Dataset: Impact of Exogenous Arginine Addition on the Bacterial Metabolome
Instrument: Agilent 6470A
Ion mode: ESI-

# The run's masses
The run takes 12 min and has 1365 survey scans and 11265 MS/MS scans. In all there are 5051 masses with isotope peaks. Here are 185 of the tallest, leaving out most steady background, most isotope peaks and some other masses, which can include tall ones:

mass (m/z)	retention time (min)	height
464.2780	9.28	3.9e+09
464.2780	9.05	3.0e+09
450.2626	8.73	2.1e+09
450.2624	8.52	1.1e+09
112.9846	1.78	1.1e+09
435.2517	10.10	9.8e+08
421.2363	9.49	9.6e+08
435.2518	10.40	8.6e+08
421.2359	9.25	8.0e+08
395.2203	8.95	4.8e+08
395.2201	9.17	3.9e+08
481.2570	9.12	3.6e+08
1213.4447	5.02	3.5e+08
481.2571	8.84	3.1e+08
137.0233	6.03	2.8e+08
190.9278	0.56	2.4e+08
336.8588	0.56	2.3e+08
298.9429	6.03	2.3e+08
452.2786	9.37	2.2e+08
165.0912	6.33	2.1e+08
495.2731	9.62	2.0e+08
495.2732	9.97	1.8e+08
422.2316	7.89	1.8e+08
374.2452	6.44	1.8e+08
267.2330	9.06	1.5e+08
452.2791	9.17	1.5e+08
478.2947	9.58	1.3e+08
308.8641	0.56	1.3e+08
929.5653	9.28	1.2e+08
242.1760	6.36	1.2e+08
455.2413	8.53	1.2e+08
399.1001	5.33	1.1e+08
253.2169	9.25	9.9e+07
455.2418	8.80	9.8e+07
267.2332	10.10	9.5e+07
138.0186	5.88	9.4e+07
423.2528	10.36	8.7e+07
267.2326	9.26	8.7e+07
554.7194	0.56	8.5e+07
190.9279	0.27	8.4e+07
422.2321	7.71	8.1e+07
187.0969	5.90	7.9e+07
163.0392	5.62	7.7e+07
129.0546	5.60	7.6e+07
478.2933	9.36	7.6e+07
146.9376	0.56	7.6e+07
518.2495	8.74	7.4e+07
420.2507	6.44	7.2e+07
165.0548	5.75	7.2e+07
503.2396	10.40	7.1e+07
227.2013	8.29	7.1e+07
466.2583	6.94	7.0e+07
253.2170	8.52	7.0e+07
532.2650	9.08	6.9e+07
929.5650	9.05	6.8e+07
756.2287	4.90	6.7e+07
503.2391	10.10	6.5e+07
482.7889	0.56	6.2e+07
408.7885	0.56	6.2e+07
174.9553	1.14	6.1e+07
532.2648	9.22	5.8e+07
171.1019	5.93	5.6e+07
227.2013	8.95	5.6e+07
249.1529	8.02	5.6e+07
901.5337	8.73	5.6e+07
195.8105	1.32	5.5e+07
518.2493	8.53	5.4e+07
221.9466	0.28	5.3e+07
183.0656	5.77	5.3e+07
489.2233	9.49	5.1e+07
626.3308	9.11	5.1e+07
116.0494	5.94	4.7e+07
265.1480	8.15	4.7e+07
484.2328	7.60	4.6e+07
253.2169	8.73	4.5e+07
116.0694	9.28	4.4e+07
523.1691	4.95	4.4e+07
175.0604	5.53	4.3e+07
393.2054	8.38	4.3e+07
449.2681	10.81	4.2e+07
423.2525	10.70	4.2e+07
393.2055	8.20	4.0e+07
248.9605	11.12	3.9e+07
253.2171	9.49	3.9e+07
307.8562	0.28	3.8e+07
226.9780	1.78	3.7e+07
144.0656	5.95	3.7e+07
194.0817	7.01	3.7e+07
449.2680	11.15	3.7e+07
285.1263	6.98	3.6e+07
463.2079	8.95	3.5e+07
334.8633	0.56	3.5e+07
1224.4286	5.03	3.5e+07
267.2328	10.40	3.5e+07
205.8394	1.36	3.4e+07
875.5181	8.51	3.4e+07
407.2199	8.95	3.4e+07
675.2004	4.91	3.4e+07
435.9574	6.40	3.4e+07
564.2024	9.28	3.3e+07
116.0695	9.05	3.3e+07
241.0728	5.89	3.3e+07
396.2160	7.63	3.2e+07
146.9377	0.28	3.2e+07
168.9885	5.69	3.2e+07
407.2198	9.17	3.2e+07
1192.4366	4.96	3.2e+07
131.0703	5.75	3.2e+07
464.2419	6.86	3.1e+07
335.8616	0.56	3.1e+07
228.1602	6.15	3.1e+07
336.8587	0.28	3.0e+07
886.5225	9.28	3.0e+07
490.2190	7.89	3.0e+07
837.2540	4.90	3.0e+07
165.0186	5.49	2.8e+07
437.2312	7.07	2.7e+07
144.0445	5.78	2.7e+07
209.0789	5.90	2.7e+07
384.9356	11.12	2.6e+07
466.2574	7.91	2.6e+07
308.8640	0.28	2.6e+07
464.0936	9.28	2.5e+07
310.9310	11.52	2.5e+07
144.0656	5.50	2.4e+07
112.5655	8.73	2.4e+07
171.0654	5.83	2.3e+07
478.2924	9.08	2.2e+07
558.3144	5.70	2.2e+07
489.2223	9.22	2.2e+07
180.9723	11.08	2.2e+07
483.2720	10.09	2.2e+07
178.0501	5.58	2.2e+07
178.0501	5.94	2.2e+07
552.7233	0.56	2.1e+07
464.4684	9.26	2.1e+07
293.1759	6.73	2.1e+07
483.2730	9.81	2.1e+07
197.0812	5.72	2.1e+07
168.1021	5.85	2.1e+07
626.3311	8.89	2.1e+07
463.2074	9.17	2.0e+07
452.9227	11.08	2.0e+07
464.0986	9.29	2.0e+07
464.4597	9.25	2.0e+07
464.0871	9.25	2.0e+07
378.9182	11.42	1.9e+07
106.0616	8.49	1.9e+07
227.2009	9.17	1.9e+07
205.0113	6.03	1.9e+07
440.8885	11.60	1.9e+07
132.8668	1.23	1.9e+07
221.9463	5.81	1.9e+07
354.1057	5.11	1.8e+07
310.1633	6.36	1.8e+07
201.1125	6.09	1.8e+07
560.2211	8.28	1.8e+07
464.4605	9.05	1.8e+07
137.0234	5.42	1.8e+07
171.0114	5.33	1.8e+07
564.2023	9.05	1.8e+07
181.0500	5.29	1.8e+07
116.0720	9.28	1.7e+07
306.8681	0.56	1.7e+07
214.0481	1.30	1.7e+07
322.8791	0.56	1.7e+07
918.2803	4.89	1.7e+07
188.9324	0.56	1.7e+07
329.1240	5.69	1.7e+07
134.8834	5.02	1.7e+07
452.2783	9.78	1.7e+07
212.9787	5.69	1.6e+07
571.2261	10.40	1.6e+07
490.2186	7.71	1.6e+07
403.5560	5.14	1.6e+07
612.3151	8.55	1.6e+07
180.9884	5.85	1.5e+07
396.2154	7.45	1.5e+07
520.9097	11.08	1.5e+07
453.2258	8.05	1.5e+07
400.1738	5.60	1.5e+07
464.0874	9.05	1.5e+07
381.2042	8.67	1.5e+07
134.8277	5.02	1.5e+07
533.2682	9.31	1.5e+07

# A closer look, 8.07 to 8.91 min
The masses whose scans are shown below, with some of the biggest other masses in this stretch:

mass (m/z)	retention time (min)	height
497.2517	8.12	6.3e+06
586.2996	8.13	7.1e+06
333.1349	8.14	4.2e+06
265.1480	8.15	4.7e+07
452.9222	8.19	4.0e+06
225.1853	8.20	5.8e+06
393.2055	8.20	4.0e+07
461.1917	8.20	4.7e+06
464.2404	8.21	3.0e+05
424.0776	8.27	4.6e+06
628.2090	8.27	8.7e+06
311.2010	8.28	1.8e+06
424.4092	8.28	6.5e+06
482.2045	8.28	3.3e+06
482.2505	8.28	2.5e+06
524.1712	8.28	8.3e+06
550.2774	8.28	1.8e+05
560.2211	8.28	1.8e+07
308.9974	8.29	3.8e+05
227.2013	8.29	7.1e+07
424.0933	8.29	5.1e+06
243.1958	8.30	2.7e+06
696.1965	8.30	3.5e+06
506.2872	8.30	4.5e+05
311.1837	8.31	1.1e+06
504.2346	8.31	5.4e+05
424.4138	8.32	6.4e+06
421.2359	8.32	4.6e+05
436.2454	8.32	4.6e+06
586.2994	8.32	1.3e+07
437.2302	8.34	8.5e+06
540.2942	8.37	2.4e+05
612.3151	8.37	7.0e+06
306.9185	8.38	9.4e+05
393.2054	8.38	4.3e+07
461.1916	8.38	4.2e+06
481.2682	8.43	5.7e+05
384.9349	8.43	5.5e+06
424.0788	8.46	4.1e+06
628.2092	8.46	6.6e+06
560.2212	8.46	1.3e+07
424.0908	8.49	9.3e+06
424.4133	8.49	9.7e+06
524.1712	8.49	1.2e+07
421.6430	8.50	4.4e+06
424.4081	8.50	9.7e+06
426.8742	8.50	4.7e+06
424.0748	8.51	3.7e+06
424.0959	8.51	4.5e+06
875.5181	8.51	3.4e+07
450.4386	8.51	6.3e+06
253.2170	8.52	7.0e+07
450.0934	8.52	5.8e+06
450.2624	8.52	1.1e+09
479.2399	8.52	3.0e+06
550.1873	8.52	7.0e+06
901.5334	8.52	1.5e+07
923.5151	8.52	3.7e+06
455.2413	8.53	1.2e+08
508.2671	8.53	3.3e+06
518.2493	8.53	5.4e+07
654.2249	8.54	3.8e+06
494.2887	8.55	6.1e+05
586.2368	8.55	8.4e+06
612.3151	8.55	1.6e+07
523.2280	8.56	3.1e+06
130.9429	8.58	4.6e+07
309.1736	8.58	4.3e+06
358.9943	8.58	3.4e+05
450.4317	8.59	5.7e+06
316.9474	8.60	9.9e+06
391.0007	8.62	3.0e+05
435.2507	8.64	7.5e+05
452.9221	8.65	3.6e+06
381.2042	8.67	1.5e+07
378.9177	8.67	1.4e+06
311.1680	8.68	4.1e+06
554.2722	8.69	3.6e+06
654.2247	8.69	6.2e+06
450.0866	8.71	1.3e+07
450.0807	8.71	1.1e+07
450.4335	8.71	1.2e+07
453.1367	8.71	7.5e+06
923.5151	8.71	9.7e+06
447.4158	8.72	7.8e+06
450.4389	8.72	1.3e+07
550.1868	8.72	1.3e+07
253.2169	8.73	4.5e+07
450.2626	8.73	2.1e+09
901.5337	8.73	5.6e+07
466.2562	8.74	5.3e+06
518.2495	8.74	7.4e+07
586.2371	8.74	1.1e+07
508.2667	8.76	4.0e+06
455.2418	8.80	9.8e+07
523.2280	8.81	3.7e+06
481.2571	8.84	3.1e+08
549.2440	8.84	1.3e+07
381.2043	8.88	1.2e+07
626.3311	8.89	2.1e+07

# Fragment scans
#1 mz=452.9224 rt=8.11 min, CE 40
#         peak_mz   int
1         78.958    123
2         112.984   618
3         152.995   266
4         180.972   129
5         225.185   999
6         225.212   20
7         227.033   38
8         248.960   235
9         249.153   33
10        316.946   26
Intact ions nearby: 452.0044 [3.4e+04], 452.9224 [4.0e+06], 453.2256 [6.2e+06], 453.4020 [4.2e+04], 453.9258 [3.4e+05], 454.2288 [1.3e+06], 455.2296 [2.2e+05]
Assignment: Probably not a sample metabolite as such: salt cluster ion, C7H7O14Na6-. The spectrum may be mixed.

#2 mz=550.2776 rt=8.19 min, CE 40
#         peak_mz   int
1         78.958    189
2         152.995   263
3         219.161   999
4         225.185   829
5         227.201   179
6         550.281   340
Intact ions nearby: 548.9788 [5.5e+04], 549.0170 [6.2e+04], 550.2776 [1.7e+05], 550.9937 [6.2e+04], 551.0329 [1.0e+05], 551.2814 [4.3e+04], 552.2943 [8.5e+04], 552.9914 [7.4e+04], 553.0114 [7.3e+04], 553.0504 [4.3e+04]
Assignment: Best ion formula, uncertain: C25H45NO10P-. This scan alone may not settle the call.
Peaks: 78.958 O3P- | 152.995 C3H6O5P- | 219.161 C11H23O4- | 225.185 C14H25O2- | 227.201 C14H27O2- | 550.281 C25H45NO10P- precursor

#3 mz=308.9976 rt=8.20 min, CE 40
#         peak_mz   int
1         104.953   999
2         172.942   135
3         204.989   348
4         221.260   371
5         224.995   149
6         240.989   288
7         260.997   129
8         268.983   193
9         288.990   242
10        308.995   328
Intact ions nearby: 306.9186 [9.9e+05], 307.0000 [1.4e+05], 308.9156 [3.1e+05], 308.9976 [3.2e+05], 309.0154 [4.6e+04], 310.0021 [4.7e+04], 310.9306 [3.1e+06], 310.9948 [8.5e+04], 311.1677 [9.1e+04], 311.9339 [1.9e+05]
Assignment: Best ion formula, uncertain: C12H3F6O3-. Much of the strong signal is not assigned to this ion. The spectrum may be mixed.

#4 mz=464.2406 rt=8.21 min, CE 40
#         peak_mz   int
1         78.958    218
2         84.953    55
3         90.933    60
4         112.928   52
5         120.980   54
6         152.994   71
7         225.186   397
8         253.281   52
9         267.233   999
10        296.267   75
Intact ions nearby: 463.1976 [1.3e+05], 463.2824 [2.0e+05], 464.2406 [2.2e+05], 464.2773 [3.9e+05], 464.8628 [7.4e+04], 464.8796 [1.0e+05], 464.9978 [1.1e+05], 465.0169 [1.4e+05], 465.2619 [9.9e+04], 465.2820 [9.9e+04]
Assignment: [M-H]- of C21H40NO8P; a weak lead is CCCCC=CCCCCCCCC(=O)OCC(O)COP(=O)(O)OCCNC(C)=O or something close to it. Class: Glycerophospholipids. The spectrum may be mixed.
Chance of each structure for C21H40NO8P [M-H]-: CCCCC=CCCCCCCCC(=O)OCC(O)COP(=O)(O)OCCNC(C)=O: 21% | CCCCC=CCCCCCCCC(=O)NCCOP(=O)(O)OCC(O)COC(C)=O: 3% | not listed: 76%
Peaks: 78.958 O3P- | 152.994 C3H6O5P- | 225.186 C14H25O2- | 267.233 C17H31O2-

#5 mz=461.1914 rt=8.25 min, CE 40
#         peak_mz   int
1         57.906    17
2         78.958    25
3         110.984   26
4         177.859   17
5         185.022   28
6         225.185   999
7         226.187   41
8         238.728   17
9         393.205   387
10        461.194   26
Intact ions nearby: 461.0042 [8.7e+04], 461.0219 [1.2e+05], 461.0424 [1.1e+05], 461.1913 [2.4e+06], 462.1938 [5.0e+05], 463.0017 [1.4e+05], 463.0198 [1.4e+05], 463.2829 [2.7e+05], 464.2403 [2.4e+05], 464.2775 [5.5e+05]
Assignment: Ion C19H35NaO9P-, likely [M-H+HCOONa]- of C18H35O7P; structure open. Another ion of the same compound would help confirm this.
Peaks: 225.185 C14H25O2- | 393.205 C18H34O7P- (loss of CHNaO2) | 461.194 C19H35NaO9P- precursor

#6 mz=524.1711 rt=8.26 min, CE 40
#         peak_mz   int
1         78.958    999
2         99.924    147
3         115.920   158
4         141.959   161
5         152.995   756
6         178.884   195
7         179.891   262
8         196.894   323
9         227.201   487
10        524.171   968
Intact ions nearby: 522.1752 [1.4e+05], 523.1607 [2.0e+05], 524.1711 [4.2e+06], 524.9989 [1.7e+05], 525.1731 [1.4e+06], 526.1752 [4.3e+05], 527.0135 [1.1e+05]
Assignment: Not annotated.

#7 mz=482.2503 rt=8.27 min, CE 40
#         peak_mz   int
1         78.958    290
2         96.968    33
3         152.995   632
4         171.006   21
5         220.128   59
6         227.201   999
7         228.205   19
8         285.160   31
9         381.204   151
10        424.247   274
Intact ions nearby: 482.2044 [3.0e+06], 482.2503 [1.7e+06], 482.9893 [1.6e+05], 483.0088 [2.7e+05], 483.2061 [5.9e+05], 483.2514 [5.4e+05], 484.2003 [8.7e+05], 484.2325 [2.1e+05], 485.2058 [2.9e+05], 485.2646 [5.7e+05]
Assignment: Best ion formula, uncertain: C21H41NO9P-. The spectrum may be mixed.
Peaks: 78.958 O3P- | 152.995 C3H6O5P- | 227.201 C14H27O2- | 381.204 C17H34O7P- | 424.247 C19H39NO7P- (loss of C2H2O2)

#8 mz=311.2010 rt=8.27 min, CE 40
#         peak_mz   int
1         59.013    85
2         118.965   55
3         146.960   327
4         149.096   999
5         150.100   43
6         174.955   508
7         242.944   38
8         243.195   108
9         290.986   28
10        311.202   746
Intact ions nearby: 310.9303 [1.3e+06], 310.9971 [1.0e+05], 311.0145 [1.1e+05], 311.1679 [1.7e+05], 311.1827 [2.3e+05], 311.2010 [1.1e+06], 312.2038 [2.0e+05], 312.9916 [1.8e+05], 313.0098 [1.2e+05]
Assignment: Best ion formula, uncertain: C21H27O2-. The spectrum may be mixed.
Chance of each structure for C21H28O2 [M-H]-: 4-tert-butyl-2-[(5-tert-butyl-2-hydroxyphenyl)methyl]phenol, CC(C)(C)c1ccc(O)c(Cc2cc(C(C)(C)C)ccc2O)c1: 16% | 2-[(3,5-diethyl-2-hydroxyphenyl)methyl]-4,6-diethylphenol, CCc1cc(CC)c(O)c(Cc2cc(CC)cc(CC)c2O)c1: 8% | 2-tert-butyl-6-[(3-tert-butyl-2-hydroxyphenyl)methyl]phenol, CC(C)(C)c1cccc(Cc2cccc(C(C)(C)C)c2O)c1O: 5% | Cc1cc(O)c(C(C)C)cc1Cc1cc(C(C)C)c(O)cc1C: 4% | not listed: 67%
Peaks: 59.013 C2H3O2- | 149.096 C10H13O- | 311.202 C21H27O2- precursor

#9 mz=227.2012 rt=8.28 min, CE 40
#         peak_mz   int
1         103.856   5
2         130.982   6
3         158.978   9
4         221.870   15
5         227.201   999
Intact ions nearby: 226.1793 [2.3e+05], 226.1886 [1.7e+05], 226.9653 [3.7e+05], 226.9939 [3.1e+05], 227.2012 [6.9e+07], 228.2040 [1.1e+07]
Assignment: Best ion formula, uncertain: C14H27O2-.

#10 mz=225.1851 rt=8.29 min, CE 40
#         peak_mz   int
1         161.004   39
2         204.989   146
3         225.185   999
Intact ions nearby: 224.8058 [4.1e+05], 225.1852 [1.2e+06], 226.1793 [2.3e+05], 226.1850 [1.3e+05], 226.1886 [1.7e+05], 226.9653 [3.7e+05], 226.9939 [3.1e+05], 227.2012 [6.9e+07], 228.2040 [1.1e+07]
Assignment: Comes out with scan 5, which has this ion among its fragments, so it may be a piece broken off in the ion source. From this scan alone: Best ion formula, uncertain: C14H25O2-. This scan alone may not settle the call.

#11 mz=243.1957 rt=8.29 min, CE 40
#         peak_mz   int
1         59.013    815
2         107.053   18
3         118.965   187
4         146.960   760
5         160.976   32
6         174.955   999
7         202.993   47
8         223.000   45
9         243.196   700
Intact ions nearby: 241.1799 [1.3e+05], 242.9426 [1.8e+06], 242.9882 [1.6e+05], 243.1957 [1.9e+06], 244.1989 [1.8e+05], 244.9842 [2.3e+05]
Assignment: Reads as inorganic or metal-containing ion. The spectrum may be mixed.

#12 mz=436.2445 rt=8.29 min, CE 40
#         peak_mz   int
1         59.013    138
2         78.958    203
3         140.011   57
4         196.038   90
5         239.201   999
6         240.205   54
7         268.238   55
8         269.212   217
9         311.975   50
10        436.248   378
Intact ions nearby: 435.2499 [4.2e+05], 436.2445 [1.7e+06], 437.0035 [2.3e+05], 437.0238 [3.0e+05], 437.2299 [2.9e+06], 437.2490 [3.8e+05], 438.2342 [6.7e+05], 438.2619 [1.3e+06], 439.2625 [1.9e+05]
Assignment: LPE 15:1, C20H40NO7P, [M-H]-; lysophosphatidylethanolamine by its class-specific fragments.
Peaks: 59.013 C2H3O2- | 78.958 O3P- | 140.011 C2H7NO4P- | 196.038 C5H11NO5P- | 239.201 C15H27O2- | 269.212 C16H29O3- | 436.248 C20H39NO7P- precursor

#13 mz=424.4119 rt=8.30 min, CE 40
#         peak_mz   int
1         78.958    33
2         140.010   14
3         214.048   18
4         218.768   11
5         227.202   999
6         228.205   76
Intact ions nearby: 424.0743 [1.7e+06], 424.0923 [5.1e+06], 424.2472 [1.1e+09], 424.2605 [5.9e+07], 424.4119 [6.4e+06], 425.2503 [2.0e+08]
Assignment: Formula candidates: C27H54NO2- 0.48. The spectrum may be mixed.

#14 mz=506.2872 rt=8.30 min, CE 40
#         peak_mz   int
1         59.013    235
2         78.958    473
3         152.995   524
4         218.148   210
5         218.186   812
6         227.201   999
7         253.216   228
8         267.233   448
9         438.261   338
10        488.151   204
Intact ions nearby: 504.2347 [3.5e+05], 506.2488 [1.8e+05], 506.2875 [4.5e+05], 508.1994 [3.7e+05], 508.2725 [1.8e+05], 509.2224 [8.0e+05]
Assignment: Best ion formula, uncertain: C24H45NO8P-. Another ion of the same compound would help confirm this.
Peaks: 59.013 C2H3O2- | 78.958 O3P- | 152.995 C3H6O5P- | 227.201 C14H27O2- | 253.216 C16H29O2- | 267.233 C17H31O2- | 438.261 C20H41NO7P- (loss of C4H4O)

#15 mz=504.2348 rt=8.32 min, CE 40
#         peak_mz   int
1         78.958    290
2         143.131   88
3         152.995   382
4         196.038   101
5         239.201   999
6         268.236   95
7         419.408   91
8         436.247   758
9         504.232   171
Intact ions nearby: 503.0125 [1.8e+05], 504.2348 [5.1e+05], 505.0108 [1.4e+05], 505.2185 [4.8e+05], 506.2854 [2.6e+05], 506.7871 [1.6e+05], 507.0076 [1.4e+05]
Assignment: Elutes with scan 12, and together they fit one molecule, C20H40NO7P, as [M-H]- there and [M-H+HCOONa]- here. Probably LPE 15:1, C20H40NO7P, as [M-H+HCOONa]-. Another ion of the same compound would help confirm this.
Peaks: 78.958 O3P- | 239.201 C15H27O2- | 436.247 C20H39NO7P- (loss of CHNaO2) | 504.232 C21H40NNaO9P- precursor

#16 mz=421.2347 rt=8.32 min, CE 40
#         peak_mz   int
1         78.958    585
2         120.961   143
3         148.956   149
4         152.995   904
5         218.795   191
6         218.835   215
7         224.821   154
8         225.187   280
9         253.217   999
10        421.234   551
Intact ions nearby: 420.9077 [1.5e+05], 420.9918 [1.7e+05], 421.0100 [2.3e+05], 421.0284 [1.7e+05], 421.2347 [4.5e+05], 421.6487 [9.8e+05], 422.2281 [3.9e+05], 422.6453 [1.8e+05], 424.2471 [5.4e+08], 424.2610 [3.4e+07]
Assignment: Ion C20H38O7P-, likely [M-H]- of C20H39O7P; structure open. This scan alone may not settle the call. The spectrum may be mixed.
Chance of each structure for C20H39O7P [M-H]-: CCCCCCC=CCCCCCCCC(=O)OCC(O)COP(=O)(O)OC (in silico): 16% | CCCCCCC=CCCCCCCCC(=O)OC(CO)COP(=O)(O)OC (in silico): 3% | not listed: 81%
Peaks: 78.958 O3P- | 152.995 C3H6O5P- | 225.187 C14H25O2- | 253.217 C16H29O2- | 421.234 C20H38O7P- precursor

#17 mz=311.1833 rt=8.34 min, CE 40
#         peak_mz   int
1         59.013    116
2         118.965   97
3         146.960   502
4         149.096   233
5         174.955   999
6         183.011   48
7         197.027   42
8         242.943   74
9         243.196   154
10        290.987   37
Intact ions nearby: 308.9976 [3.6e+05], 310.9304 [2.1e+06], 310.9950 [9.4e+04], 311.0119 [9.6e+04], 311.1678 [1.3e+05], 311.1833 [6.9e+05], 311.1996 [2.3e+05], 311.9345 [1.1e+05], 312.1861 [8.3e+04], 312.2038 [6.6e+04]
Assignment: Best ion formula, uncertain: C15H28NaO5-. Another ion of the same compound would help confirm this. Much of the strong signal is not assigned to this ion. The spectrum may be mixed.

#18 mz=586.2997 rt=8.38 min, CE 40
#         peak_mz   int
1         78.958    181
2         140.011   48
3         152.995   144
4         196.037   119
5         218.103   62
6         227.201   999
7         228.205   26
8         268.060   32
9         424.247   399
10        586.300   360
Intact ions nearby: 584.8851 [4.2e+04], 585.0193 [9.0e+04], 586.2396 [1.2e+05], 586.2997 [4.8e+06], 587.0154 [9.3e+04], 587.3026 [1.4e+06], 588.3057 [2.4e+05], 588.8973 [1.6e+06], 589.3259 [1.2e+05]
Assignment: Best ion formula, uncertain: C25H49NO12P-.
Chance of each structure for C25H50NO12P [M-H]-: CCCCCCCCCCCCCC(=O)OCC(O)COP(=O)(O)OCCNCC1(O)OCC(O)C(O)C1O (in silico): 10% | not listed: 90%
Peaks: 78.958 O3P- | 140.011 C2H7NO4P- | 152.995 C3H6O5P- | 196.037 C5H11NO5P- | 218.103 C9H16NO5- | 227.201 C14H27O2- | 424.247 C19H39NO7P- | 586.300 C25H49NO12P- precursor

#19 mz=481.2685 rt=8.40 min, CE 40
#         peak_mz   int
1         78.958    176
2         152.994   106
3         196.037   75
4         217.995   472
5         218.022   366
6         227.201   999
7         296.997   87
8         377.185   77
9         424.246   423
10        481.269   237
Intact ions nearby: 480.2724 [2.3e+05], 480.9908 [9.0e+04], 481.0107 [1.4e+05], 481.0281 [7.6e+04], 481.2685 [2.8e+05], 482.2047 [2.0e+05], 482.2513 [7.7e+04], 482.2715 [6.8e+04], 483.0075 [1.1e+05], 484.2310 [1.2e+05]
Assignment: Ion C21H42N2O8P-, likely [M-H]- of C21H43N2O8P; structure open. The spectrum may be mixed.
Chance of each structure for C21H43N2O8P [M-H]-: CCCCCCCCCCCCCC(=O)OCC(COP(=O)(O)OCCN)OC(=O)NC (in silico): 13% | CCCCCCCCCCCCCC(=O)OCC(COP(=O)(O)OCCN)OC(=O)CN (in silico): 7% | not listed: 80%
Peaks: 78.958 O3P- | 196.037 C5H11NO5P- | 227.201 C14H27O2- | 377.185 C16H30N2O6P- | 424.246 C19H39NO7P- (loss of C2H3NO) | 481.269 C21H42N2O8P- precursor

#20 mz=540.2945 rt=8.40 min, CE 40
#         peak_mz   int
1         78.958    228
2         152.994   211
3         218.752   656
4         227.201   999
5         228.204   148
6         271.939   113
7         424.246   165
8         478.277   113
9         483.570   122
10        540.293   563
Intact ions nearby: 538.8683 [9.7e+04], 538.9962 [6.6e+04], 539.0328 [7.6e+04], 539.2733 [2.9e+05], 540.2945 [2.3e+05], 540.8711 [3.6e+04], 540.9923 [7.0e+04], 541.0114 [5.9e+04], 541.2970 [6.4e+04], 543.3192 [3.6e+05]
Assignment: Best ion formula, uncertain: C24H47NO10P-. Another ion of the same compound would help confirm this.
Peaks: 78.958 O3P- | 152.994 C3H6O5P- | 227.201 C14H27O2- | 424.246 C19H39NO7P- | 540.293 C24H47NO10P- precursor

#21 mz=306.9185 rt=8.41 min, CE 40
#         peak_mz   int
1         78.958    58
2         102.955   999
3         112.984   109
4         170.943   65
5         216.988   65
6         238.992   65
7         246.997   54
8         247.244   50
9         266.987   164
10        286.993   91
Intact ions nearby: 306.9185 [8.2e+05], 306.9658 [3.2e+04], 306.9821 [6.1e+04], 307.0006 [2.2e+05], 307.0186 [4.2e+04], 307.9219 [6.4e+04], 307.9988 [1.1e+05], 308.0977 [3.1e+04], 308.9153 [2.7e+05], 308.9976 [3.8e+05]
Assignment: Reads as inorganic or metal-containing ion.

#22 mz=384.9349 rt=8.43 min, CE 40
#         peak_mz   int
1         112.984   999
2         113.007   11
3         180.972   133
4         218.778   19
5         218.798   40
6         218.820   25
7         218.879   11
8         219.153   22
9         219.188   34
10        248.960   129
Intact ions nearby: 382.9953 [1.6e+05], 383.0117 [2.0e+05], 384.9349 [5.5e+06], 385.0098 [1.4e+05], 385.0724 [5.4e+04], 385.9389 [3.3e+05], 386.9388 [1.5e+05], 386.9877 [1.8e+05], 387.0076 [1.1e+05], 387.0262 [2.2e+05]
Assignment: Probably not a sample metabolite as such: salt cluster ion, C6O6F9Na2-.

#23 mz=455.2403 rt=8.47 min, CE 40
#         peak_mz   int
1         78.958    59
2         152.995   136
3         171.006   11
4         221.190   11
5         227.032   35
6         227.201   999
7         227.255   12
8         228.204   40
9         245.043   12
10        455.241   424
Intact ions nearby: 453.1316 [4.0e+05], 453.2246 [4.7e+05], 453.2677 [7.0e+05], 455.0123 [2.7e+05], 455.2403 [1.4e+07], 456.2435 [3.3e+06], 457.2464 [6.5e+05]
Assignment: Fragments are those of a lysophosphatidylglycerol. Mass fits LPG 14:0, C20H41O9P, as [M-H]-.
Peaks: 78.958 O3P- | 152.995 C3H6O5P- | 227.201 C14H27O2- | 455.241 C20H40O9P- precursor

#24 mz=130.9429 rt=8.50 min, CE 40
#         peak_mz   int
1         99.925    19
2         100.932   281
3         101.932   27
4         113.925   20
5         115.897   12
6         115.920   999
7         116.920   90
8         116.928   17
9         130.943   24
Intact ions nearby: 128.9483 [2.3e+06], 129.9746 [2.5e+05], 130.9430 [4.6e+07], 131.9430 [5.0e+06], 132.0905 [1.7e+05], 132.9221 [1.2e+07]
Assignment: Reads as inorganic or metal-containing ion.

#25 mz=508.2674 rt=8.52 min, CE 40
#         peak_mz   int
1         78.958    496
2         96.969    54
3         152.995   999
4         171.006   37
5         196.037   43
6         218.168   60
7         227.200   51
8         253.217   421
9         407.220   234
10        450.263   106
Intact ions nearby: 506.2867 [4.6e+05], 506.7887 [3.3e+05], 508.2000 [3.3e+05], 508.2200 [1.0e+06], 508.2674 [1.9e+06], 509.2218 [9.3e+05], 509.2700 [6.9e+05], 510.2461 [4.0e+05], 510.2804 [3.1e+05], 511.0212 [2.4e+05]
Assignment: Probably LPS 17:1, C23H44NO9P, as [M-H]-.
Peaks: 78.958 O3P- | 96.969 H2O4P- | 152.995 C3H6O5P- | 196.037 C5H11NO5P- | 227.200 C14H27O2- | 253.217 C16H29O2- | 407.220 C19H36O7P- | 450.263 C21H41NO7P- (loss of C2H2O2)

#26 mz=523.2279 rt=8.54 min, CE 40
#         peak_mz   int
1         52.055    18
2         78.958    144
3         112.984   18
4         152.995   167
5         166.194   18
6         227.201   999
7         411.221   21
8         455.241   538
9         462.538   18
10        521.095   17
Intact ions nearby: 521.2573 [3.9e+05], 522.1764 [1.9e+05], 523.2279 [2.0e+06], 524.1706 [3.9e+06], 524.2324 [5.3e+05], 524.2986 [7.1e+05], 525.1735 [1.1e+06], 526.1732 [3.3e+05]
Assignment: Comes out with scan 23, and the two masses fit one molecule, C20H41O9P, as [M-H]- there and [M-H+HCOONa]- here. A weak lead: LPG 14:0, C20H41O9P, [M-H+HCOONa]-. Another ion of the same compound would help confirm this.
Peaks: 78.958 O3P- | 227.201 C14H27O2- | 455.241 C20H40O9P- (loss of CHNaO2)

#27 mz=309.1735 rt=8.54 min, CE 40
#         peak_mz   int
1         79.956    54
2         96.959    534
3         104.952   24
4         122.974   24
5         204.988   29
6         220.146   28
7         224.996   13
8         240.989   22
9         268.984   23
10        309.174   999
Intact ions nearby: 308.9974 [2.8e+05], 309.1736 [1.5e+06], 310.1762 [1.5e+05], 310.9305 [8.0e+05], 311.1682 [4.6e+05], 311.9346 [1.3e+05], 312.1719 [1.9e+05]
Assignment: [M-H]- of C14H30O5S; probably C12-ae1s (tentative), CCCCCCCCCCCCOCCOS(=O)(=O)O or a near isomer.
Peaks: 96.959 HO4S- | 122.974 C2H3O4S- | 309.174 C14H29O5S- precursor

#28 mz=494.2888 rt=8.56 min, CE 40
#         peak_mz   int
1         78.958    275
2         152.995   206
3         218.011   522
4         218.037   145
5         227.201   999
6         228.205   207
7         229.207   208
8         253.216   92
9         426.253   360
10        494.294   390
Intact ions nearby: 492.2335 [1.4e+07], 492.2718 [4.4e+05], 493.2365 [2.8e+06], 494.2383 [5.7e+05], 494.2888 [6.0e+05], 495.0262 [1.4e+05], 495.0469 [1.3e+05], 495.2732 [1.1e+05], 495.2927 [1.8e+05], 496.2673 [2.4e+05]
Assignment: Ion C23H45NO8P-, likely [M-H]- of C23H46NO8P; structure open. Class: Glycerophospholipids. The spectrum may be mixed.
Peaks: 78.958 O3P- | 152.995 C3H6O5P- | 227.201 C14H27O2- | 253.216 C16H29O2-

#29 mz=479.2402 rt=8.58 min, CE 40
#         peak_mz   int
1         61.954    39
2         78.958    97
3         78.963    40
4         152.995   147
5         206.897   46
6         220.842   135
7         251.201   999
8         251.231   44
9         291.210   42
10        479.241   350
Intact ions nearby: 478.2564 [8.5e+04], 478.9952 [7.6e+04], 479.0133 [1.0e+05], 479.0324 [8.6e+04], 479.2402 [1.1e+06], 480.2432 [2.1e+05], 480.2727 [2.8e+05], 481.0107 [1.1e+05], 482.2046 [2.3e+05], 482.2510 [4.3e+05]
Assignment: A weak lead: LPG 16:2, C22H41O9P, [M-H]-.
Peaks: 78.958 O3P- | 152.995 C3H6O5P- | 251.201 C16H27O2- | 291.210 C15H32O3P- | 479.241 C22H40O9P- precursor

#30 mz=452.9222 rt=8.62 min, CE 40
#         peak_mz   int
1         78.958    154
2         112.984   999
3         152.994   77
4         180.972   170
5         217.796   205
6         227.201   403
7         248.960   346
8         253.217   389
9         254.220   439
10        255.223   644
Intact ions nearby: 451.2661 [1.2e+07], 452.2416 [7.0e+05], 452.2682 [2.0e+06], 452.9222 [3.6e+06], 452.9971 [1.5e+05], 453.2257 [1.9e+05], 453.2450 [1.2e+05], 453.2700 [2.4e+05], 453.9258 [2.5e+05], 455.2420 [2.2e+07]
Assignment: Reads as inorganic or metal-containing ion. This scan alone may not settle the call. The spectrum may be mixed.

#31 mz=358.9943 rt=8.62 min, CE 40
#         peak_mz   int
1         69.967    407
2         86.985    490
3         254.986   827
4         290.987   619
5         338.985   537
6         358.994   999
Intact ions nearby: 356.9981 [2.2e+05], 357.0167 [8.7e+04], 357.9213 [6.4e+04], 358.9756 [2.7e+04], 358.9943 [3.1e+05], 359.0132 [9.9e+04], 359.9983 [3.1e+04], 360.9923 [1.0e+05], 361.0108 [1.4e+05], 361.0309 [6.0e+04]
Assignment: Reads as inorganic or metal-containing ion.

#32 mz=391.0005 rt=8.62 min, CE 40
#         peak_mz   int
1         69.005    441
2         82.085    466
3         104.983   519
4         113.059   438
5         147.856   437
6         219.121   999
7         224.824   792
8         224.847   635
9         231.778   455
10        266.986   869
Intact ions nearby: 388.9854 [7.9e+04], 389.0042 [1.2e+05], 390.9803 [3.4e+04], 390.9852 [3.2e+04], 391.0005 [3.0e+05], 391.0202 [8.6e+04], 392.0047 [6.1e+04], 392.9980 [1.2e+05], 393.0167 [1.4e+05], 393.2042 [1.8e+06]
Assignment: Reads as inorganic or metal-containing ion.

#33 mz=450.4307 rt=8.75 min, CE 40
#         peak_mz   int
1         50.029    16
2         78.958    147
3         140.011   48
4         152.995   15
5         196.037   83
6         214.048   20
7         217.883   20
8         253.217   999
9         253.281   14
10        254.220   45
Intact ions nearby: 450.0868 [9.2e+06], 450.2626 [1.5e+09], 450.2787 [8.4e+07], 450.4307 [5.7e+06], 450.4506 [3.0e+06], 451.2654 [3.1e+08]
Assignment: Formula candidates: C29H56NO2- 0.54. If right, neutral C29H57NO2, [M-H]-. The spectrum may be mixed.

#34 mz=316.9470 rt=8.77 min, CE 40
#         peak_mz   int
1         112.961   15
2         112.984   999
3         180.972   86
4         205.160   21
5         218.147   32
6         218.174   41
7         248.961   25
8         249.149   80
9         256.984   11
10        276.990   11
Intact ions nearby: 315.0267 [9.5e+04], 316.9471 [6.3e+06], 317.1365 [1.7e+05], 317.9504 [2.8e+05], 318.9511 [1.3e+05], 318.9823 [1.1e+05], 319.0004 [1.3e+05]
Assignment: Probably not a sample metabolite as such: salt cluster ion, C5HO6F6Na2-.

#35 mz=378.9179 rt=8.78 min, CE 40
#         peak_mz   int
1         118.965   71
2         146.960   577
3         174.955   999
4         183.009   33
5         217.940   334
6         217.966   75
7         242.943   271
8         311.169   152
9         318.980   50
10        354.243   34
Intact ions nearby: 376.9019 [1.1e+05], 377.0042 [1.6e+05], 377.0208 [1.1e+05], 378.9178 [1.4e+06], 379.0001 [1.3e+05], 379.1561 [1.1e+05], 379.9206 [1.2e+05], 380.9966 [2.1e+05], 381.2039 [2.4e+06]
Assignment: Reads as inorganic or metal-containing ion.

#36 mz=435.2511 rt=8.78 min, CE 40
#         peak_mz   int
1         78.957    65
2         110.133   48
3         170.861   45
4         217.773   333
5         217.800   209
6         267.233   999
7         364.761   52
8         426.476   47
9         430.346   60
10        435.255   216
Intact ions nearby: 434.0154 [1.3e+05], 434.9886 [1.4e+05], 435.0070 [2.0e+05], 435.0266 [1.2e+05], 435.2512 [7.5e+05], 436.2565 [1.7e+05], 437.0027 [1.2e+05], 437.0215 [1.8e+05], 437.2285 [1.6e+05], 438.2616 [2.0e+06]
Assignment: Probably LPA 18:1, C21H41O7P, as [M-H]-. This scan alone may not settle the call.
Peaks: 78.957 O3P- | 267.233 C17H31O2-

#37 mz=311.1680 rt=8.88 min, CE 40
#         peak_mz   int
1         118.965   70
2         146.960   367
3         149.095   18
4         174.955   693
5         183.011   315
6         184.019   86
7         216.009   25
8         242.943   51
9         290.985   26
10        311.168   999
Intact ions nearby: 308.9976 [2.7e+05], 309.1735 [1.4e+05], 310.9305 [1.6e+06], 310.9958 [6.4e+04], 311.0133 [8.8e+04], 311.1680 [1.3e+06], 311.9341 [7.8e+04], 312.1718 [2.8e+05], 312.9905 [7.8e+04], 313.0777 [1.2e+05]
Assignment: Ion C17H27O3S-, likely [M-H]- of C17H28O3S; structure open. The spectrum may be mixed.

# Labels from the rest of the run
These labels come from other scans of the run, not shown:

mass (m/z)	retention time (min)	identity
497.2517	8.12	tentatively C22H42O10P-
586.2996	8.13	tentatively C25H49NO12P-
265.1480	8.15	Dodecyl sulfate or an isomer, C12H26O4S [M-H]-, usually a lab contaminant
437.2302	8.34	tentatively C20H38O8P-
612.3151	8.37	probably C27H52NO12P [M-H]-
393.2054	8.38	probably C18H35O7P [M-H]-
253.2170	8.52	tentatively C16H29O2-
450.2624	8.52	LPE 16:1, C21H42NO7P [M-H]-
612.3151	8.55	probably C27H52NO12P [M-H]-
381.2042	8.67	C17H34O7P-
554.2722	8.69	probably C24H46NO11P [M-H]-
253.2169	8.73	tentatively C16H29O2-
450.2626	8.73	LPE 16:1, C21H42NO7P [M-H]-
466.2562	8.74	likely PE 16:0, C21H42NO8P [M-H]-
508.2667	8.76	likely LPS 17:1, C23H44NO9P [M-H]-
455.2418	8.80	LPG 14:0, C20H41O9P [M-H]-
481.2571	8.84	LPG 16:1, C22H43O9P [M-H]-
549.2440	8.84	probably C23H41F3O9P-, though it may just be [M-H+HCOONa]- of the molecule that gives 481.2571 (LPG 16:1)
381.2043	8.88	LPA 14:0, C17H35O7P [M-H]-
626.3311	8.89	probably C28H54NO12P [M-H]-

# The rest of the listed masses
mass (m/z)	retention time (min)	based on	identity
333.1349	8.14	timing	probably [M-H+HCOONa]- of the molecule that gives 265.1480 (Dodecyl sulfate or an isomer), usually a lab contaminant
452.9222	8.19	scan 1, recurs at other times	probably a salt cluster ion (perhaps background, or a peak's tail)
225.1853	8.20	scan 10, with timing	C14H25O2-, probably an in-source fragment of the molecule that gives 461.1917 (C18H35O7P)
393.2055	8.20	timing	probably [M-H]- of the molecule that gives 461.1917 (C18H35O7P)
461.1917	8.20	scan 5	probably C18H35O7P [M-H+HCOONa]-
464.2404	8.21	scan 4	tentatively CCCCC=CCCCCCCCC(=O)OCC(O)COP(=O)(O)OCCNC(C)=O or an isomer, C21H40NO8P [M-H]- (the spectrum may be mixed)
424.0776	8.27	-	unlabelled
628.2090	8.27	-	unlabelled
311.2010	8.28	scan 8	tentatively C21H27O2- (the spectrum may be mixed)
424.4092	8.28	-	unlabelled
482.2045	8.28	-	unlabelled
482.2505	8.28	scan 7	tentatively C21H41NO9P- (the spectrum may be mixed)
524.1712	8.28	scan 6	unlabelled
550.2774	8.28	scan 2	tentatively C25H45NO10P-
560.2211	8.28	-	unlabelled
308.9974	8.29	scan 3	tentatively C12H3F6O3- (the spectrum may be mixed)
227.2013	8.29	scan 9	tentatively C14H27O2-
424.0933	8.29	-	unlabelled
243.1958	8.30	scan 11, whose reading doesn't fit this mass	unlabelled
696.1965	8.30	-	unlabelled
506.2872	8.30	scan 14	tentatively C24H45NO8P-
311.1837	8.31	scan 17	tentatively C15H28NaO5- (the spectrum may be mixed)
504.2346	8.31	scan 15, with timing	probably [M-H+HCOONa]- of the molecule that gives 436.2454 (LPE 15:1)
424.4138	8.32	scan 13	unlabelled
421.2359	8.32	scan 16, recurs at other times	probably C20H39O7P [M-H]- (the spectrum may be mixed) (perhaps background, or a peak's tail)
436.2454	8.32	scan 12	LPE 15:1, C20H40NO7P [M-H]-
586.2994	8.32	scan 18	tentatively C25H49NO12P-
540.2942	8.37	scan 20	tentatively C24H47NO10P-
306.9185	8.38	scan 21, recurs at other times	probably an inorganic or metal-containing ion (perhaps background, or a peak's tail)
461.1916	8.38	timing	probably [M-H+HCOONa]- of the molecule that gives 393.2054 (C18H35O7P)
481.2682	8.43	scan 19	probably C21H43N2O8P [M-H]- (the spectrum may be mixed)
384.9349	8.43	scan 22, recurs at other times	probably a salt cluster ion (perhaps background, or a peak's tail)
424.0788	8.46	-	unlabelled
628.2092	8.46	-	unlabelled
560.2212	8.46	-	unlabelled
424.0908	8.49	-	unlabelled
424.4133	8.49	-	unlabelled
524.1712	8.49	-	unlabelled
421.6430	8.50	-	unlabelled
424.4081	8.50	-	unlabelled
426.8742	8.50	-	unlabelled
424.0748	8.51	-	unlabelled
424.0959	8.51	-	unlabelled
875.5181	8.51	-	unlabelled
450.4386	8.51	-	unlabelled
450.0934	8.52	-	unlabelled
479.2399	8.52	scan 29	tentatively LPG 16:2, C22H41O9P [M-H]-
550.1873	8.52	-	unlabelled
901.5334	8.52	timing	probably [2M-H]- of the molecule that gives 450.2624 (LPE 16:1)
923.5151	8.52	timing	probably [2M+Na-2H]- of the molecule that gives 450.2624 (LPE 16:1)
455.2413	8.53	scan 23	LPG 14:0, C20H41O9P [M-H]-
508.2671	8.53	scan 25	likely LPS 17:1, C23H44NO9P [M-H]-
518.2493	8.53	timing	probably [M-H+HCOONa]- of the molecule that gives 450.2624 (LPE 16:1)
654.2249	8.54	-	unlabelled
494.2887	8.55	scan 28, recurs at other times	probably C23H46NO8P [M-H]- (the spectrum may be mixed) (perhaps background, or a peak's tail)
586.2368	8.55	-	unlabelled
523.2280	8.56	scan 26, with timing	probably [M-H+HCOONa]- of the molecule that gives 455.2413 (LPG 14:0)
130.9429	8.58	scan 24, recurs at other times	probably an inorganic or metal-containing ion (perhaps background, or a peak's tail)
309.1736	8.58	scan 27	likely C12-ae1s (tentative) or an isomer, C14H30O5S [M-H]-, usually a lab contaminant
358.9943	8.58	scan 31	probably an inorganic or metal-containing ion
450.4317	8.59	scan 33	unlabelled
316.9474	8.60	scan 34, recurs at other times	probably a salt cluster ion (perhaps background, or a peak's tail)
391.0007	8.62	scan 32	probably an inorganic or metal-containing ion
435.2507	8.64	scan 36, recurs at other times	likely LPA 18:1, C21H41O7P [M-H]- (perhaps background, or a peak's tail)
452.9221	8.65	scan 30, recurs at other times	probably an inorganic or metal-containing ion (perhaps background, or a peak's tail)
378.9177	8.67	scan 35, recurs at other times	probably an inorganic or metal-containing ion (perhaps background, or a peak's tail)
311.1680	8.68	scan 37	probably C17H28O3S [M-H]- (the spectrum may be mixed)
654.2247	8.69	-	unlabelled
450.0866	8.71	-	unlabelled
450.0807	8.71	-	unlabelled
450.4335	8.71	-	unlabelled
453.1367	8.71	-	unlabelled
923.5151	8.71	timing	probably [2M+Na-2H]- of the molecule that gives 450.2626 (LPE 16:1)
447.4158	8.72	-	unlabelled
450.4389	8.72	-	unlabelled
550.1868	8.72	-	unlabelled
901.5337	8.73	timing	probably [2M-H]- of the molecule that gives 450.2626 (LPE 16:1)
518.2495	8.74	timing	probably [M-H+HCOONa]- of the molecule that gives 450.2626 (LPE 16:1)
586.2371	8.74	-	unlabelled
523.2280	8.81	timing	probably [M-H+HCOONa]- of the molecule that gives 455.2418 (LPG 14:0)

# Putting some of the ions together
- At 8.15 min, 2 masses probably come from one molecule, Dodecyl sulfate or an isomer (C12H26O4S), usually a lab contaminant: 265.1480 [M-H]- and 333.1349 [M-H+HCOONa]-.
- At 8.20 min, 3 masses probably come from one molecule, C18H35O7P: 461.1917 [M-H+HCOONa]-, 393.2055 [M-H]- and 225.1853 fragment.
- At 8.32 min, 2 masses probably come from one molecule, LPE 15:1 (C20H40NO7P): 436.2454 [M-H]- and 504.2346 [M-H+HCOONa]-.
- At 8.38 min, 2 masses probably come from one molecule, C18H35O7P: 393.2054 [M-H]- and 461.1916 [M-H+HCOONa]-.
- At 8.52 min, 4 masses probably come from one molecule, LPE 16:1 (C21H42NO7P): 450.2624 [M-H]-, 518.2493 [M-H+HCOONa]-, 901.5334 [2M-H]- and 923.5151 [2M+Na-2H]-.
- At 8.53 min, 2 masses probably come from one molecule, LPG 14:0 (C20H41O9P): 455.2413 [M-H]- and 523.2280 [M-H+HCOONa]-.
- At 8.73 min, 4 masses probably come from one molecule, LPE 16:1 (C21H42NO7P): 450.2626 [M-H]-, 518.2495 [M-H+HCOONa]-, 901.5337 [2M-H]- and 923.5151 [2M+Na-2H]-.
- At 8.80 min, 2 masses probably come from one molecule, LPG 14:0 (C20H41O9P): 455.2418 [M-H]- and 523.2280 [M-H+HCOONa]-.